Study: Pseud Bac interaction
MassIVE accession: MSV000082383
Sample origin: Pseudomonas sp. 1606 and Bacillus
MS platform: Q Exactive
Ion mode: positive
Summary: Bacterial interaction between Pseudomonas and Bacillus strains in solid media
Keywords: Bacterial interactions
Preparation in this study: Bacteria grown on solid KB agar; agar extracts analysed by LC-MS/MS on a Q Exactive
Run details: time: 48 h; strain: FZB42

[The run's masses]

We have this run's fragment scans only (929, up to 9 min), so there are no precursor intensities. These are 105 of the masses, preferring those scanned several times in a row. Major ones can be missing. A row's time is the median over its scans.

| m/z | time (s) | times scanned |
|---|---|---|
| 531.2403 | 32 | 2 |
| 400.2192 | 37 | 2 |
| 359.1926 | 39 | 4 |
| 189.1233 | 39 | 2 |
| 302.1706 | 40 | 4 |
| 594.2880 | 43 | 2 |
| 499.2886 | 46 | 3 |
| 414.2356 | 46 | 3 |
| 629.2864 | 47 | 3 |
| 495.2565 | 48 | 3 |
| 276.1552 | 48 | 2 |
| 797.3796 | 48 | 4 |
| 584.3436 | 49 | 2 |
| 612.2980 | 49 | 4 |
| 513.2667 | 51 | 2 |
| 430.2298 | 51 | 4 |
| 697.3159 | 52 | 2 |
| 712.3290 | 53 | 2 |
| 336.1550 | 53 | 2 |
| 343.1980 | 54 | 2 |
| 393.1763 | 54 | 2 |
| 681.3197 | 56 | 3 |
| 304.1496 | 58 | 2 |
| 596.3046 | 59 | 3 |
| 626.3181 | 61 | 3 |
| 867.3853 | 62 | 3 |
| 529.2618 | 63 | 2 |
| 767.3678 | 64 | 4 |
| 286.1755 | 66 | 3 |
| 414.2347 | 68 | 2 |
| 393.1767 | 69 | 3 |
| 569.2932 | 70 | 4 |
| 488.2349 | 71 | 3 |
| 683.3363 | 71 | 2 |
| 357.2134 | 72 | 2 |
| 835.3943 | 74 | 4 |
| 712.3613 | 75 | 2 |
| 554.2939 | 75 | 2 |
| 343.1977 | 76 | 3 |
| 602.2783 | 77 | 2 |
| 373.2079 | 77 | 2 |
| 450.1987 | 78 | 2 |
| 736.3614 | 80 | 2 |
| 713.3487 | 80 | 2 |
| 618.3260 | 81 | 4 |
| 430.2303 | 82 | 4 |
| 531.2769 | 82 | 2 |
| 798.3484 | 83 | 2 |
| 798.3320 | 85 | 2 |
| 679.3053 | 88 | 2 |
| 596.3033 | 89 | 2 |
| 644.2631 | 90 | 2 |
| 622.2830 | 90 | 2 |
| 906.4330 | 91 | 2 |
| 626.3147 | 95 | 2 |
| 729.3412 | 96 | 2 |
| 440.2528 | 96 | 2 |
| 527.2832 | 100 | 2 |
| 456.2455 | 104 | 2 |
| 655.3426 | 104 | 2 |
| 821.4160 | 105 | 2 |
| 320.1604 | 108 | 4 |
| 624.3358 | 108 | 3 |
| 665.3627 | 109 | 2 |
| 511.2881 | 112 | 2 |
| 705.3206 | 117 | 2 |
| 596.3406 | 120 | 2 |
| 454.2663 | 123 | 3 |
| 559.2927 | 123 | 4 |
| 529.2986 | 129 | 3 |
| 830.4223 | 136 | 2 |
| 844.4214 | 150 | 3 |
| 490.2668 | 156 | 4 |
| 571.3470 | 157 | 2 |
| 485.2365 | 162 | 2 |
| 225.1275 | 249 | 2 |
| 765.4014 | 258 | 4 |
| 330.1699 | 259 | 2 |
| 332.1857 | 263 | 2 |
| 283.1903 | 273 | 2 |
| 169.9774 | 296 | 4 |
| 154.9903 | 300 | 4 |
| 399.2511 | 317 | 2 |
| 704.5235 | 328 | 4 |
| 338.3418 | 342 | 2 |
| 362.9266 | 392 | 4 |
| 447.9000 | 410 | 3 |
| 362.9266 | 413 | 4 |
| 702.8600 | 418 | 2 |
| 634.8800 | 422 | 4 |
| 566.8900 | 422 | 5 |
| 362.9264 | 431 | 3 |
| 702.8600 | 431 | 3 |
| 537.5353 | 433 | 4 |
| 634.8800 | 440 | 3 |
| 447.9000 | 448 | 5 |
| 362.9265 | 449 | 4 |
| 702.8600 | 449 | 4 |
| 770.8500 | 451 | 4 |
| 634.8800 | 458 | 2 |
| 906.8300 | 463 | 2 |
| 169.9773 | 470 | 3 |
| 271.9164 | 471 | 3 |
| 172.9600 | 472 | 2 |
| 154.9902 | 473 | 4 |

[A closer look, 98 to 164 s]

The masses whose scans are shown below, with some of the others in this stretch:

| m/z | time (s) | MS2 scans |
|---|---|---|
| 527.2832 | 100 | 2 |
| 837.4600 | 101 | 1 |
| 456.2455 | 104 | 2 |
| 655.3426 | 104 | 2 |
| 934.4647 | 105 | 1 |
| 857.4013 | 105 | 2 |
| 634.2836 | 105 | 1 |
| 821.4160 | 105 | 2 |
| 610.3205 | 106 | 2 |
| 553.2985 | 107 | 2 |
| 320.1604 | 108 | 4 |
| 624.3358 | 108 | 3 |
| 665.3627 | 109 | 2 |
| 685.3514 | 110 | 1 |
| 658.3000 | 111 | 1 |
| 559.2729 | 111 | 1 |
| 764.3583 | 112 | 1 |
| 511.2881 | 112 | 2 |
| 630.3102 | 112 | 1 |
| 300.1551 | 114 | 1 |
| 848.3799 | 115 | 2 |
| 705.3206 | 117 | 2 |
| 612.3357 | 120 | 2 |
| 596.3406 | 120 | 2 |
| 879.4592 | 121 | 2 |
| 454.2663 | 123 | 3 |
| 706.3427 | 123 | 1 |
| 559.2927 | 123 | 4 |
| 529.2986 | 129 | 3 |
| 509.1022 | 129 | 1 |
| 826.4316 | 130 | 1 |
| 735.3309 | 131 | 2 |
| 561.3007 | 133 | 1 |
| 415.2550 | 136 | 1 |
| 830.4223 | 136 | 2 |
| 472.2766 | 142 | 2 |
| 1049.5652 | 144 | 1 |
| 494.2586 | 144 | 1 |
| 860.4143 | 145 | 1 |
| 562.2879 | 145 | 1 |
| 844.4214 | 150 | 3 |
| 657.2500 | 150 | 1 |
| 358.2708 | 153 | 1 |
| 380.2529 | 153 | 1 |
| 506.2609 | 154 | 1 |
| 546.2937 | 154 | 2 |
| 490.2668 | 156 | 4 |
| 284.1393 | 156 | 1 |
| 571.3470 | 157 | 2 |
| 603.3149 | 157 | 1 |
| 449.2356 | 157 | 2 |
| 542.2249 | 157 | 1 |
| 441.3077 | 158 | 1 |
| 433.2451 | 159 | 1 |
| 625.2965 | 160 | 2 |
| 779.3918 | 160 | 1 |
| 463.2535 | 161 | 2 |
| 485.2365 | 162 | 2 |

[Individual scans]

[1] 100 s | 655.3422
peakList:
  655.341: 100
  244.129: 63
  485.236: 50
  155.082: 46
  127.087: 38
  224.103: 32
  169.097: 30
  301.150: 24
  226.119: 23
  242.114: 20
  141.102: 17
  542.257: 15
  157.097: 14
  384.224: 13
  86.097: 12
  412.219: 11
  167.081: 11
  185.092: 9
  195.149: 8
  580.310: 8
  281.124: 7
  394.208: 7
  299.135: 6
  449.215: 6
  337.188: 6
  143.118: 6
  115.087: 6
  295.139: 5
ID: Likely formula C28H46N8O10 ([M+H]+, ion C28H47N8O10+). Confidence 0.92.
Fragment ions: 86.097 = C5H12N+ | 115.087 = C5H11N2O+ | 127.087 = C6H11N2O+ | 141.102 = C7H13N2O+ | 143.118 = C7H15N2O+ | 155.082 = C7H11N2O2+ | 157.097 = C7H13N2O2+ | 167.081 = C8H11N2O2+ | 169.097 = C8H13N2O2+ | 185.092 = C8H13N2O3+ | 195.149 = C11H19N2O+ | 224.103 = C10H14N3O3+ | 226.119 = C10H16N3O3+ | 242.114 = C10H16N3O4+ | 244.129 = C10H18N3O4+ | 485.236 = C20H33N6O8+ (loss of C8H14N2O2) | 542.257 = C22H36N7O9+ (loss of C6H11NO) | 580.310 = C26H42N7O8+ (loss of C2H5NO2) | 655.341 = precursor

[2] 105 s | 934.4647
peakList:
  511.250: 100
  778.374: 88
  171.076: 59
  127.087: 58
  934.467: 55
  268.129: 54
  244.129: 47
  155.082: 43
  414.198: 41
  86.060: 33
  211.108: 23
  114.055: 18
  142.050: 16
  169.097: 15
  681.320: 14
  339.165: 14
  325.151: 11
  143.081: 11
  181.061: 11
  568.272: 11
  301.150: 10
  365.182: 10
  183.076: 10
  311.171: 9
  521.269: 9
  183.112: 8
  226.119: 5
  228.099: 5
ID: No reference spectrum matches. Formula: undetermined. Small ions: 171.076 C7H11N2O3+, 169.097 C8H13N2O2+, 155.082 C7H11N2O2+, 143.081 C6H11N2O2+, 142.050 C6H8NO3+, 127.087 C6H11N2O+, 114.055 C5H8NO2+, 86.060 C4H8NO+.

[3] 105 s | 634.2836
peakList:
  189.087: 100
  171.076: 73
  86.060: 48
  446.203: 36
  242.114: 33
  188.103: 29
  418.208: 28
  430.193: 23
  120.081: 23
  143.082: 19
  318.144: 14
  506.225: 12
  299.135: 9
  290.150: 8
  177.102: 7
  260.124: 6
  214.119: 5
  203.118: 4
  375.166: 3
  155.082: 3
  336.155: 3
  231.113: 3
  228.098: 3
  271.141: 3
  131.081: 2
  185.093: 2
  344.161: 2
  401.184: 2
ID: Likely formula C28H39N7O10 ([M+H]+, ion C28H40N7O10+). Confidence 0.95.
Fragment ions: 86.060 = C4H8NO+ | 120.081 = C8H10N+ | 143.082 = C6H11N2O2+ | 171.076 = C7H11N2O3+ | 177.102 = C10H13N2O+ | 188.103 = C7H14N3O3+ | 189.087 = C7H13N2O4+ | 214.119 = C9H16N3O3+ | 242.114 = C10H16N3O4+ | 260.124 = C10H18N3O5+ | 290.150 = C15H20N3O3+ | 318.144 = C16H20N3O4+ | 430.193 = C17H28N5O8+ | 506.225 = C23H32N5O8+ (loss of C5H8N2O2)

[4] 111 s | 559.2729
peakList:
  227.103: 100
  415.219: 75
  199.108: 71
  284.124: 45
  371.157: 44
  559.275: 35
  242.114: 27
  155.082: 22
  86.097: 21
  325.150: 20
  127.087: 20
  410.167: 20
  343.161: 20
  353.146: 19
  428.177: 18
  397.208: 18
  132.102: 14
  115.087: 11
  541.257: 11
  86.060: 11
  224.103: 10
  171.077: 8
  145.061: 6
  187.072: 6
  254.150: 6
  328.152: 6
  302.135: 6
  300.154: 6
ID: Likely formula C23H38N6O10 ([M+H]+, ion C23H39N6O10+). Confidence 0.98.
Fragment ions: 86.060 = C4H8NO+ | 86.097 = C5H12N+ | 115.087 = C5H11N2O+ | 127.087 = C6H11N2O+ | 132.102 = C6H14NO2+ | 145.061 = C5H9N2O3+ | 155.082 = C7H11N2O2+ | 171.077 = C7H11N2O3+ | 187.072 = C7H11N2O4+ | 199.108 = C9H15N2O3+ | 224.103 = C10H14N3O3+ | 227.103 = C10H15N2O4+ | 242.114 = C10H16N3O4+ | 254.150 = C12H20N3O3+ | 284.124 = C12H18N3O5+ | 302.135 = C12H20N3O6+ | 371.157 = C15H23N4O7+ (loss of C8H16N2O3) | 410.167 = C17H24N5O7+ (loss of C6H15NO3) | 415.219 = C18H31N4O7+ (loss of C5H8N2O3) | 428.177 = C17H26N5O8+ (loss of C6H13NO2) | 559.275 = precursor

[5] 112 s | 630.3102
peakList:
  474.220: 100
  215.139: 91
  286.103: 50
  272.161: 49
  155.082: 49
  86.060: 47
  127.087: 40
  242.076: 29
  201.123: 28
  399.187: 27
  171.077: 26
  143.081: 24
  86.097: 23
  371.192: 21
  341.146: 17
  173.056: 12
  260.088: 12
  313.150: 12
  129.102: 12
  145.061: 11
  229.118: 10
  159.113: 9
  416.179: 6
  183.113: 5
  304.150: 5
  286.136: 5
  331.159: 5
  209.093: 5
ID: Likely formula C26H43N7O11 ([M+H]+, ion C26H44N7O11+). Confidence 0.93.
Fragment ions: 86.060 = C4H8NO+ | 86.097 = C5H12N+ | 127.087 = C6H11N2O+ | 129.102 = C6H13N2O+ | 143.081 = C6H11N2O2+ | 145.061 = C5H9N2O3+ | 155.082 = C7H11N2O2+ | 159.113 = C7H15N2O2+ | 171.077 = C7H11N2O3+ | 173.056 = C6H9N2O4+ | 183.113 = C9H15N2O2+ | 201.123 = C9H17N2O3+ | 209.093 = C10H13N2O3+ | 215.139 = C10H19N2O3+ | 229.118 = C10H17N2O4+ | 286.103 = C11H16N3O6+ | 286.136 = C7H20N5O7+ | 304.150 = C12H22N3O6+ | 331.159 = C12H27O10+ | 416.179 = C16H26N5O8+ | 474.220 = C19H32N5O9+ (loss of C7H12N2O2)

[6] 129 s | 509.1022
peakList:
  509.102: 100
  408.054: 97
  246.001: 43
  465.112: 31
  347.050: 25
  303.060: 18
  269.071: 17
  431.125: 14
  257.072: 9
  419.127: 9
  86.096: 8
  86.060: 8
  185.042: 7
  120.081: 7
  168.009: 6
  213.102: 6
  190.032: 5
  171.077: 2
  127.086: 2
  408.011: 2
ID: Likely formula C20H26N2O8S2 ([M+Na]+, ion C20H26N2NaO8S2+). Confidence 0.93. Class: Carboxylic acids and derivatives. This ion alone may not settle the call.
Fragment ions: 86.060 = C4H8NO+ | 86.096 = C5H12N+ | 120.081 = C8H10N+ | 213.102 = C13H13N2O+ | 347.050 = C14H16N2NaO3S2+ (loss of C6H10O5) | 408.054 = C16H19NNaO6S2+ (loss of C4H7NO2) | 419.127 = C20H23N2O6S+ | 431.125 = C19H24N2NaO6S+ (loss of CH2O2S) | 465.112 = C19H26N2NaO6S2+ (loss of CO2) | 509.102 = precursor

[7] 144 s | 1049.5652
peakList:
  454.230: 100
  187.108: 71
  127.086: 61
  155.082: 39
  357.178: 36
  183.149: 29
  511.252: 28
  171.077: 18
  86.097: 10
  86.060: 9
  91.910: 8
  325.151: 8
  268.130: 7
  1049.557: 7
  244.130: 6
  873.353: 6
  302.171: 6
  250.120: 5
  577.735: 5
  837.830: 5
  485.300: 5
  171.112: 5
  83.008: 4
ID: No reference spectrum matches. Formula: undetermined. Small ions: 171.077 C7H11N2O3+, 155.082 C7H11N2O2+, 127.086 C6H11N2O+, 86.097 C5H12N+, 86.060 C4H8NO+.

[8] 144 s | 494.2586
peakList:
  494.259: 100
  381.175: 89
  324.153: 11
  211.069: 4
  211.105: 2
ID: Likely formula C21H37N5O7 ([M+Na]+, ion C21H37N5NaO7+). Confidence 0.99.
Fragment ions: 211.069 = C7H12N2NaO4+ | 324.153 = C13H23N3NaO5+ (loss of C8H14N2O2) | 381.175 = C15H26N4NaO6+ (loss of C6H11NO) | 494.259 = precursor

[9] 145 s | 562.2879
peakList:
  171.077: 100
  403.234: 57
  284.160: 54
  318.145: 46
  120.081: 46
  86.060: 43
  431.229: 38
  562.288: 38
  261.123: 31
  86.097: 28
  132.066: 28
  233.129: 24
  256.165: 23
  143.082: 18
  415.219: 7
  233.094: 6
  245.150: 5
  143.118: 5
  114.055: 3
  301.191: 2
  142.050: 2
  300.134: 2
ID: Likely formula C27H39N5O8 ([M+H]+, ion C27H40N5O8+). Confidence 0.98. Class: Carboxylic acids and derivatives.
Fragment ions: 86.060 = C4H8NO+ | 86.097 = C5H12N+ | 120.081 = C8H10N+ | 132.066 = C5H10NO3+ | 143.082 = C6H11N2O2+ | 143.118 = C7H15N2O+ | 171.077 = C7H11N2O3+ | 233.129 = C13H17N2O2+ | 245.150 = C11H21N2O4+ | 256.165 = C12H22N3O3+ | 261.123 = C14H17N2O3+ | 284.160 = C13H22N3O4+ | 318.145 = C16H20N3O4+ | 415.219 = C18H31N4O7+ (loss of C9H9NO) | 431.229 = C22H31N4O5+ (loss of C5H9NO3) | 562.288 = precursor

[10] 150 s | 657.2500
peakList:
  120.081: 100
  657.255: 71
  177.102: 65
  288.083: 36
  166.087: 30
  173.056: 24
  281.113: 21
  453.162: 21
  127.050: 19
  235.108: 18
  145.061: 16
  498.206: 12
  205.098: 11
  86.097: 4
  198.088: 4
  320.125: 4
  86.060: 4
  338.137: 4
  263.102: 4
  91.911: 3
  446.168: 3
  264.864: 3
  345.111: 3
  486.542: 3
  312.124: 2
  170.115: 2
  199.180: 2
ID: Likely formula C30H36N6O11 ([M+H]+, ion C30H37N6O11+). Confidence 0.97.
Possible structures for C30H36N6O11 [M+H]+ (probability): NCC(=O)NC(Cc1ccccc1)C(=O)NC(CC(=O)O)C(=O)NCC(=O)NC(CC(=O)O)C(=O)NC(Cc1ccccc1)C(=O)O (in silico): 20% | NC(Cc1ccccc1)C(=O)NCC(=O)NC(CC(=O)O)C(=O)NCC(=O)NC(CC(=O)O)C(=O)NC(Cc1ccccc1)C(=O)O (in silico): 3% | other: 77%
Fragment ions: 86.097 = C5H12N+ | 120.081 = C8H10N+ | 127.050 = C5H7N2O2+ | 145.061 = C5H9N2O3+ | 166.087 = C9H12NO2+ | 173.056 = C6H9N2O4+ | 177.102 = C10H13N2O+ | 198.088 = C8H12N3O3+ | 205.098 = C11H13N2O2+ | 235.108 = C12H15N2O3+ | 281.113 = C13H17N2O5+ | 288.083 = C10H14N3O7+ | 453.162 = C19H25N4O9+ | 498.206 = C20H30N6O9+• | 657.255 = precursor

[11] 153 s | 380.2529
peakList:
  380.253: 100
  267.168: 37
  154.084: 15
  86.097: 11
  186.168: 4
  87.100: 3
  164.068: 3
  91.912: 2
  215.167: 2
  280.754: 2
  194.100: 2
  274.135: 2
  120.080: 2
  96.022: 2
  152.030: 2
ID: Likely formula C18H35N3O4 ([M+Na]+, ion C18H35N3NaO4+). Confidence 0.96.
Possible structures for C18H35N3O4 [M+Na]+ (probability): Leu-Ile-Ile, CCC(C)C(NC(=O)C(NC(=O)C(N)CC(C)C)C(C)CC)C(=O)O: 4% | Leu-Leu-Ile, CCC(C)C(NC(=O)C(CC(C)C)NC(=O)C(N)CC(C)C)C(=O)O: 4% | Leu-leu-leu, CC(C)CC(N)C(=O)NC(CC(C)C)C(=O)NC(CC(C)C)C(=O)O: 4% | Ile-Leu-Ile, CCC(C)C(N)C(=O)NC(CC(C)C)C(=O)NC(C(=O)O)C(C)CC: 3% | other: 85%
Fragment ions: 86.097 = C5H12N+ | 120.080 = C8H10N+ | 154.084 = C6H13NNaO2+ | 164.068 = C7H11NNaO2+ | 267.168 = C12H24N2NaO3+ (loss of C6H11NO) | 380.253 = precursor

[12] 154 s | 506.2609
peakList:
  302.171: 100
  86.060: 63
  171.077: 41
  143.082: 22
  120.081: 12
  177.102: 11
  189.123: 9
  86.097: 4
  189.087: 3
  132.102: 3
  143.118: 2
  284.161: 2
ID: Likely formula C24H35N5O7 ([M+H]+, ion C24H36N5O7+). Confidence 0.99.
Fragment ions: 86.060 = C4H8NO+ | 120.081 = C8H10N+ | 143.082 = C6H11N2O2+ | 171.077 = C7H11N2O3+ | 177.102 = C10H13N2O+ | 189.123 = C8H17N2O3+ | 302.171 = C13H24N3O5+

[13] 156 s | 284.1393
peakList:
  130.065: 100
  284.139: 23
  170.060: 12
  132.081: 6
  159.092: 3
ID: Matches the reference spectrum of cyclo(L-Trp-L-Pro). Formula C16H17N3O2, ion [M+H]+, structure N1C(=O)C2CCCN2C(=O)C1Cc1c[nH]c2ccccc12.
Fragment ions: 130.065 = C9H8N+ indolylmethyl (quinolinium) | 132.081 = C9H10N+ (piece *Cc1c[nH]c2ccccc12) | 159.092 = C10H11N2+ tryptophan immonium | 170.060 = C11H8NO+ (loss of C5H10N2O) | 284.139 = precursor

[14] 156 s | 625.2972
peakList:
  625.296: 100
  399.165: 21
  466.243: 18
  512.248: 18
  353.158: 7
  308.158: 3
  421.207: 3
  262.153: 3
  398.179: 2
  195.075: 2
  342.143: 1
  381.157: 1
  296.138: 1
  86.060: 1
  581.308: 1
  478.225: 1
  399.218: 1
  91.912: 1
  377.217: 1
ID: Likely formula C29H42N6O8 ([M+Na]+, ion C29H42N6NaO8+). Confidence 0.94.
Fragment ions: 86.060 = C4H8NO+ | 195.075 = C7H12N2NaO3+ | 262.153 = C12H21N3NaO2+ | 308.158 = C13H23N3NaO4+ | 342.143 = C16H21N3NaO4+ | 399.165 = C18H24N4NaO5+ | 421.207 = C18H30N4NaO6+ | 512.248 = C24H35N5NaO6+ (loss of C5H7NO2) | 581.308 = C28H42N6NaO6+ (loss of CO2) | 625.296 = precursor

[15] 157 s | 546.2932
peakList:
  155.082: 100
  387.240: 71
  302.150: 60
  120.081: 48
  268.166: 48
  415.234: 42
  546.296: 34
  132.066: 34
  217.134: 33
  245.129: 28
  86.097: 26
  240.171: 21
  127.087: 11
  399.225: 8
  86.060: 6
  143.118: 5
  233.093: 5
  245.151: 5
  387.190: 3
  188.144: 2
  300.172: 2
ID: Likely formula C27H39N5O7 ([M+H]+, ion C27H40N5O7+). Confidence 0.98.
Fragment ions: 86.060 = C4H8NO+ | 86.097 = C5H12N+ | 120.081 = C8H10N+ | 127.087 = C6H11N2O+ | 132.066 = C5H10NO3+ | 143.118 = C7H15N2O+ | 155.082 = C7H11N2O2+ | 217.134 = C13H17N2O+ | 240.171 = C12H22N3O2+ | 245.129 = C14H17N2O2+ | 268.166 = C13H22N3O3+ | 302.150 = C16H20N3O3+ | 387.240 = C21H31N4O3+ (loss of C6H9NO4) | 399.225 = C18H31N4O6+ (loss of C9H9NO) | 415.234 = C22H31N4O4+ (loss of C5H9NO3) | 546.296 = precursor

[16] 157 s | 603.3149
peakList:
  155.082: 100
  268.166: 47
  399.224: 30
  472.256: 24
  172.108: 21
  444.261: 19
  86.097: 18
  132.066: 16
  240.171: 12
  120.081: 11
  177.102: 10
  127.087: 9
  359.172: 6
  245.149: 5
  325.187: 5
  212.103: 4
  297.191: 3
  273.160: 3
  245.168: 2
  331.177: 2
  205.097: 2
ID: Comes out with scan 14, and together they fit one molecule, C29H42N6O8, as [M+Na]+ there and [M+H]+ here. The ion is then C29H43N6O8+.
Fragment ions: 86.097 = C5H12N+ | 120.081 = C8H10N+ | 127.087 = C6H11N2O+ | 132.066 = C5H10NO3+ | 155.082 = C7H11N2O2+ | 172.108 = C7H14N3O2+ | 177.102 = C10H13N2O+ | 240.171 = C12H22N3O2+ | 245.149 = C11H21N2O4+ | 268.166 = C13H22N3O3+ | 399.224 = C18H31N4O6+ | 472.256 = C24H34N5O5+ (loss of C5H9NO3)

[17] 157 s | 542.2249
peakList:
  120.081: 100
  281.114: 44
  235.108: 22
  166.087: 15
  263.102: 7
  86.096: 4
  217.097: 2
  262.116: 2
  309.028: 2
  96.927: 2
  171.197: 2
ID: The ion is C26H32N5O8+. Confidence 1.00.
Fragment ions: 120.081 = C8H10N+ | 166.087 = C9H12NO2+ | 235.108 = C12H15N2O3+ | 263.102 = C13H15N2O4+ | 281.114 = C13H17N2O5+

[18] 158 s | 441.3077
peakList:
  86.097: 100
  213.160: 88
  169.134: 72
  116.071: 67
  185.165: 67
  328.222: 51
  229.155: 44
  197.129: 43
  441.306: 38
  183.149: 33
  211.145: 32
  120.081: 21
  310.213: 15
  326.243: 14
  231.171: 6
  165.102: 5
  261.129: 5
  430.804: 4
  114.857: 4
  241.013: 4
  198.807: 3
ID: Likely formula C22H40N4O5 ([M+H]+, ion C22H41N4O5+). Confidence 0.94.
Fragment ions: 86.097 = C5H12N+ | 116.071 = C5H10NO2+ | 120.081 = C8H10N+ | 165.102 = C9H13N2O+ | 169.134 = C9H17N2O+ | 183.149 = C10H19N2O+ | 185.165 = C10H21N2O+ | 197.129 = C10H17N2O2+ | 211.145 = C11H19N2O2+ | 213.160 = C11H21N2O2+ | 229.155 = C11H21N2O3+ | 231.171 = C11H23N2O3+ | 310.213 = C16H28N3O3+ (loss of C6H13NO2) | 326.243 = C17H32N3O3+ (loss of C5H9NO2) | 441.306 = precursor

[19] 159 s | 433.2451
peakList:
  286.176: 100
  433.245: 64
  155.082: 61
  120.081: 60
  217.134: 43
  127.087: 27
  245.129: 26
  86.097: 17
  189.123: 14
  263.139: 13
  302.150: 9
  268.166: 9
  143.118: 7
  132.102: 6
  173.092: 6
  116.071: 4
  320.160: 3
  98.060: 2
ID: Likely formula C22H32N4O5 ([M+H]+, ion C22H33N4O5+). Confidence 1.00.
Possible structures for C22H32N4O5 [M+H]+ (probability): CCC(C)C(NC(=O)CNC(=O)C1CCCN1C(=O)C(N)Cc1ccccc1)C(=O)O (in silico): 9% | CC(C)CC(NC(=O)CNC(=O)C1CCCN1C(=O)C(N)Cc1ccccc1)C(=O)O (in silico): 5% | other: 86%
Fragment ions: 86.097 = C5H12N+ | 116.071 = C5H10NO2+ | 120.081 = C8H10N+ | 127.087 = C6H11N2O+ | 132.102 = C6H14NO2+ | 143.118 = C7H15N2O+ | 155.082 = C7H11N2O2+ | 173.092 = C7H13N2O3+ | 189.123 = C8H17N2O3+ | 217.134 = C13H17N2O+ | 245.129 = C14H17N2O2+ (loss of C8H16N2O3) | 263.139 = C14H19N2O3+ (loss of C8H14N2O2) | 268.166 = C13H22N3O3+ (loss of C9H11NO2) | 286.176 = C13H24N3O4+ (loss of C9H9NO) | 302.150 = C16H20N3O3+ (loss of C6H13NO2) | 433.245 = precursor

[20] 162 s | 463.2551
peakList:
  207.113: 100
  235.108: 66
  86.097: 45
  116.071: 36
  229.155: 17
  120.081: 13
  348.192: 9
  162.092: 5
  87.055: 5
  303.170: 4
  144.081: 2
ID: Likely formula C23H34N4O6 ([M+H]+, ion C23H35N4O6+). Confidence 1.00.
Possible structures for C23H34N4O6 [M+H]+ (probability): CCC(C)C(NC(=O)C(Cc1ccccc1)NC(=O)C(N)CO)C(=O)N1CCCC1C(=O)O (in silico): 7% | CC(C)CC(NC(=O)C(Cc1ccccc1)NC(=O)C(N)CO)C(=O)N1CCCC1C(=O)O (in silico): 7% | other: 86%
Fragment ions: 86.097 = C5H12N+ | 87.055 = C3H7N2O+ | 116.071 = C5H10NO2+ | 120.081 = C8H10N+ | 162.092 = C10H12NO+ | 207.113 = C11H15N2O2+ | 229.155 = C11H21N2O3+ | 235.108 = C12H15N2O3+ | 348.192 = C18H26N3O4+ (loss of C5H9NO2)

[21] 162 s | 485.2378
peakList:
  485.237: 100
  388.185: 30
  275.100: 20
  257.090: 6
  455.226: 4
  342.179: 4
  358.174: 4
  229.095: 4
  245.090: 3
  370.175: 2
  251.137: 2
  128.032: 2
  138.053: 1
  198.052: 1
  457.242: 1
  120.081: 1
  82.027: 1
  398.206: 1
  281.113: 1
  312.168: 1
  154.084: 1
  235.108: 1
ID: Appears at about the same time as scan 20, and the two masses fit one molecule, C23H34N4O6, as [M+H]+ there and [M+Na]+ here. That would make the ion C23H34N4NaO6+.
Fragment ions: 82.027 = C2H5NNaO+ | 120.081 = C8H10N+ | 128.032 = C3H7NNaO3+ | 138.053 = C5H9NNaO2+ | 198.052 = C10H9NNaO2+ | 229.095 = C11H14N2NaO2+ | 245.090 = C11H14N2NaO3+ | 251.137 = C11H20N2NaO3+ | 257.090 = C12H14N2NaO3+ | 275.100 = C12H16N2NaO4+ | 342.179 = C17H25N3NaO3+ (loss of C6H9NO3) | 358.174 = C17H25N3NaO4+ (loss of C6H9NO2) | 370.175 = C18H25N3NaO4+ (loss of C5H9NO2) | 388.185 = C18H27N3NaO5+ (loss of C5H7NO) | 455.226 = C22H32N4NaO5+ (loss of CH2O) | 457.242 = C22H34N4NaO5+ (loss of CO) | 485.237 = precursor

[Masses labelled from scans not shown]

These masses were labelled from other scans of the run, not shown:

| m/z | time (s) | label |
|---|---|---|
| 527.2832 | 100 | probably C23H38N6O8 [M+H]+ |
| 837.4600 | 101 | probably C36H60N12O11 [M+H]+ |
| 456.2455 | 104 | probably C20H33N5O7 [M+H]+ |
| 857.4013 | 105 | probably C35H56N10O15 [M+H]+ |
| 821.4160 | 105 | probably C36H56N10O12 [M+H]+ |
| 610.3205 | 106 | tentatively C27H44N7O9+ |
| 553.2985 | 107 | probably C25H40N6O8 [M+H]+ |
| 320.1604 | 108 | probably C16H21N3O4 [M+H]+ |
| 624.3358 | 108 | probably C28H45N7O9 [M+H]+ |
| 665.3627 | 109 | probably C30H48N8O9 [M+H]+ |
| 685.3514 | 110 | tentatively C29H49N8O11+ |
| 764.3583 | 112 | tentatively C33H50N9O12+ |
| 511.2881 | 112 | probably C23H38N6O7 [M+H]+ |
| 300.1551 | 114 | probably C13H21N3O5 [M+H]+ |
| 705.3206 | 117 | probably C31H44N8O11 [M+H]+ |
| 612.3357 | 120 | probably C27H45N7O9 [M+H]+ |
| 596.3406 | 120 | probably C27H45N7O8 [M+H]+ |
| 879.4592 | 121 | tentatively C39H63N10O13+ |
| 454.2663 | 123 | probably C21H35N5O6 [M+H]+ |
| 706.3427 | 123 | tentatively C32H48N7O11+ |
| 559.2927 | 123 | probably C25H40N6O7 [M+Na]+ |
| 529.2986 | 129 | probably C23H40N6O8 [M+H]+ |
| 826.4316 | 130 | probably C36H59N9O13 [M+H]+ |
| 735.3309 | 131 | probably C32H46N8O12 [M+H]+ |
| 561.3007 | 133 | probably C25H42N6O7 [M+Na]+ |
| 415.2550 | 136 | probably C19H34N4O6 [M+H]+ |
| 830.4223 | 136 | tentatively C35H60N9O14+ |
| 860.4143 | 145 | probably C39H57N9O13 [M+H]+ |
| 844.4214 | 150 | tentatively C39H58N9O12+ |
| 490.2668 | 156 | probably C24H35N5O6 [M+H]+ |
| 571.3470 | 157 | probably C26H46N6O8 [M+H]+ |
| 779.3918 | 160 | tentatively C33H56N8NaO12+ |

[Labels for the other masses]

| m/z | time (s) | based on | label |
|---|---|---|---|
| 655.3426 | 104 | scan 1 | probably C28H46N8O10 [M+H]+ |
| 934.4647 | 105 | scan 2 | no label |
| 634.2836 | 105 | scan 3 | probably C28H39N7O10 [M+H]+ |
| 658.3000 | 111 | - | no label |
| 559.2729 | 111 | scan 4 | probably C23H38N6O10 [M+H]+ |
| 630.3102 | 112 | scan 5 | probably C26H43N7O11 [M+H]+ |
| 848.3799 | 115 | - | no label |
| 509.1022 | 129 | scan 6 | probably C20H26N2O8S2 [M+Na]+ |
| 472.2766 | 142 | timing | probably [M+H]+ of the molecule that gives 494.2586 (C21H37N5O7) |
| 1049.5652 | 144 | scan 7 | no label |
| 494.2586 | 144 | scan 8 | probably C21H37N5O7 [M+Na]+ |
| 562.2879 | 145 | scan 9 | probably C27H39N5O8 [M+H]+ |
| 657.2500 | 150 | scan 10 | probably C30H36N6O11 [M+H]+ |
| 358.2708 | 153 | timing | probably [M+H]+ of the molecule that gives 380.2529 (C18H35N3O4) |
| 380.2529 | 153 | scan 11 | probably C18H35N3O4 [M+Na]+ |
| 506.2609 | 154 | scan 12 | probably C24H35N5O7 [M+H]+ |
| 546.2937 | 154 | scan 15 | probably C27H39N5O7 [M+H]+ |
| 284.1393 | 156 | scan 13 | putatively cyclo(L-Trp-L-Pro), C16H17N3O2 [M+H]+ |
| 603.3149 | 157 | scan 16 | probably C29H42N6O8 [M+H]+ |
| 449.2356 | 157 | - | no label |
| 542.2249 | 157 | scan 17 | C26H32N5O8+ |
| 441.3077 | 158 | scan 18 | probably C22H40N4O5 [M+H]+ |
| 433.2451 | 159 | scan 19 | probably C22H32N4O5 [M+H]+ |
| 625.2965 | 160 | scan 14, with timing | probably [M+Na]+ of the molecule that gives 603.3149 (C29H42N6O8) |
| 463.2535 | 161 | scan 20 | probably C23H34N4O6 [M+H]+ |
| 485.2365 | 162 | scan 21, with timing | probably [M+Na]+ of the molecule that gives 463.2535 (C23H34N4O6) |

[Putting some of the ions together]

- At 144 s, 2 masses probably come from one molecule, C21H37N5O7: 494.2586 [M+Na]+ and 472.2766 [M+H]+.
- At 153 s, 2 masses probably come from one molecule, C18H35N3O4: 380.2529 [M+Na]+ and 358.2708 [M+H]+.
- At 157 s, 2 masses probably come from one molecule, C29H42N6O8: 603.3149 [M+H]+ and 625.2965 [M+Na]+.
- At 161 s, 2 masses probably come from one molecule, C23H34N4O6: 463.2535 [M+H]+ and 485.2365 [M+Na]+.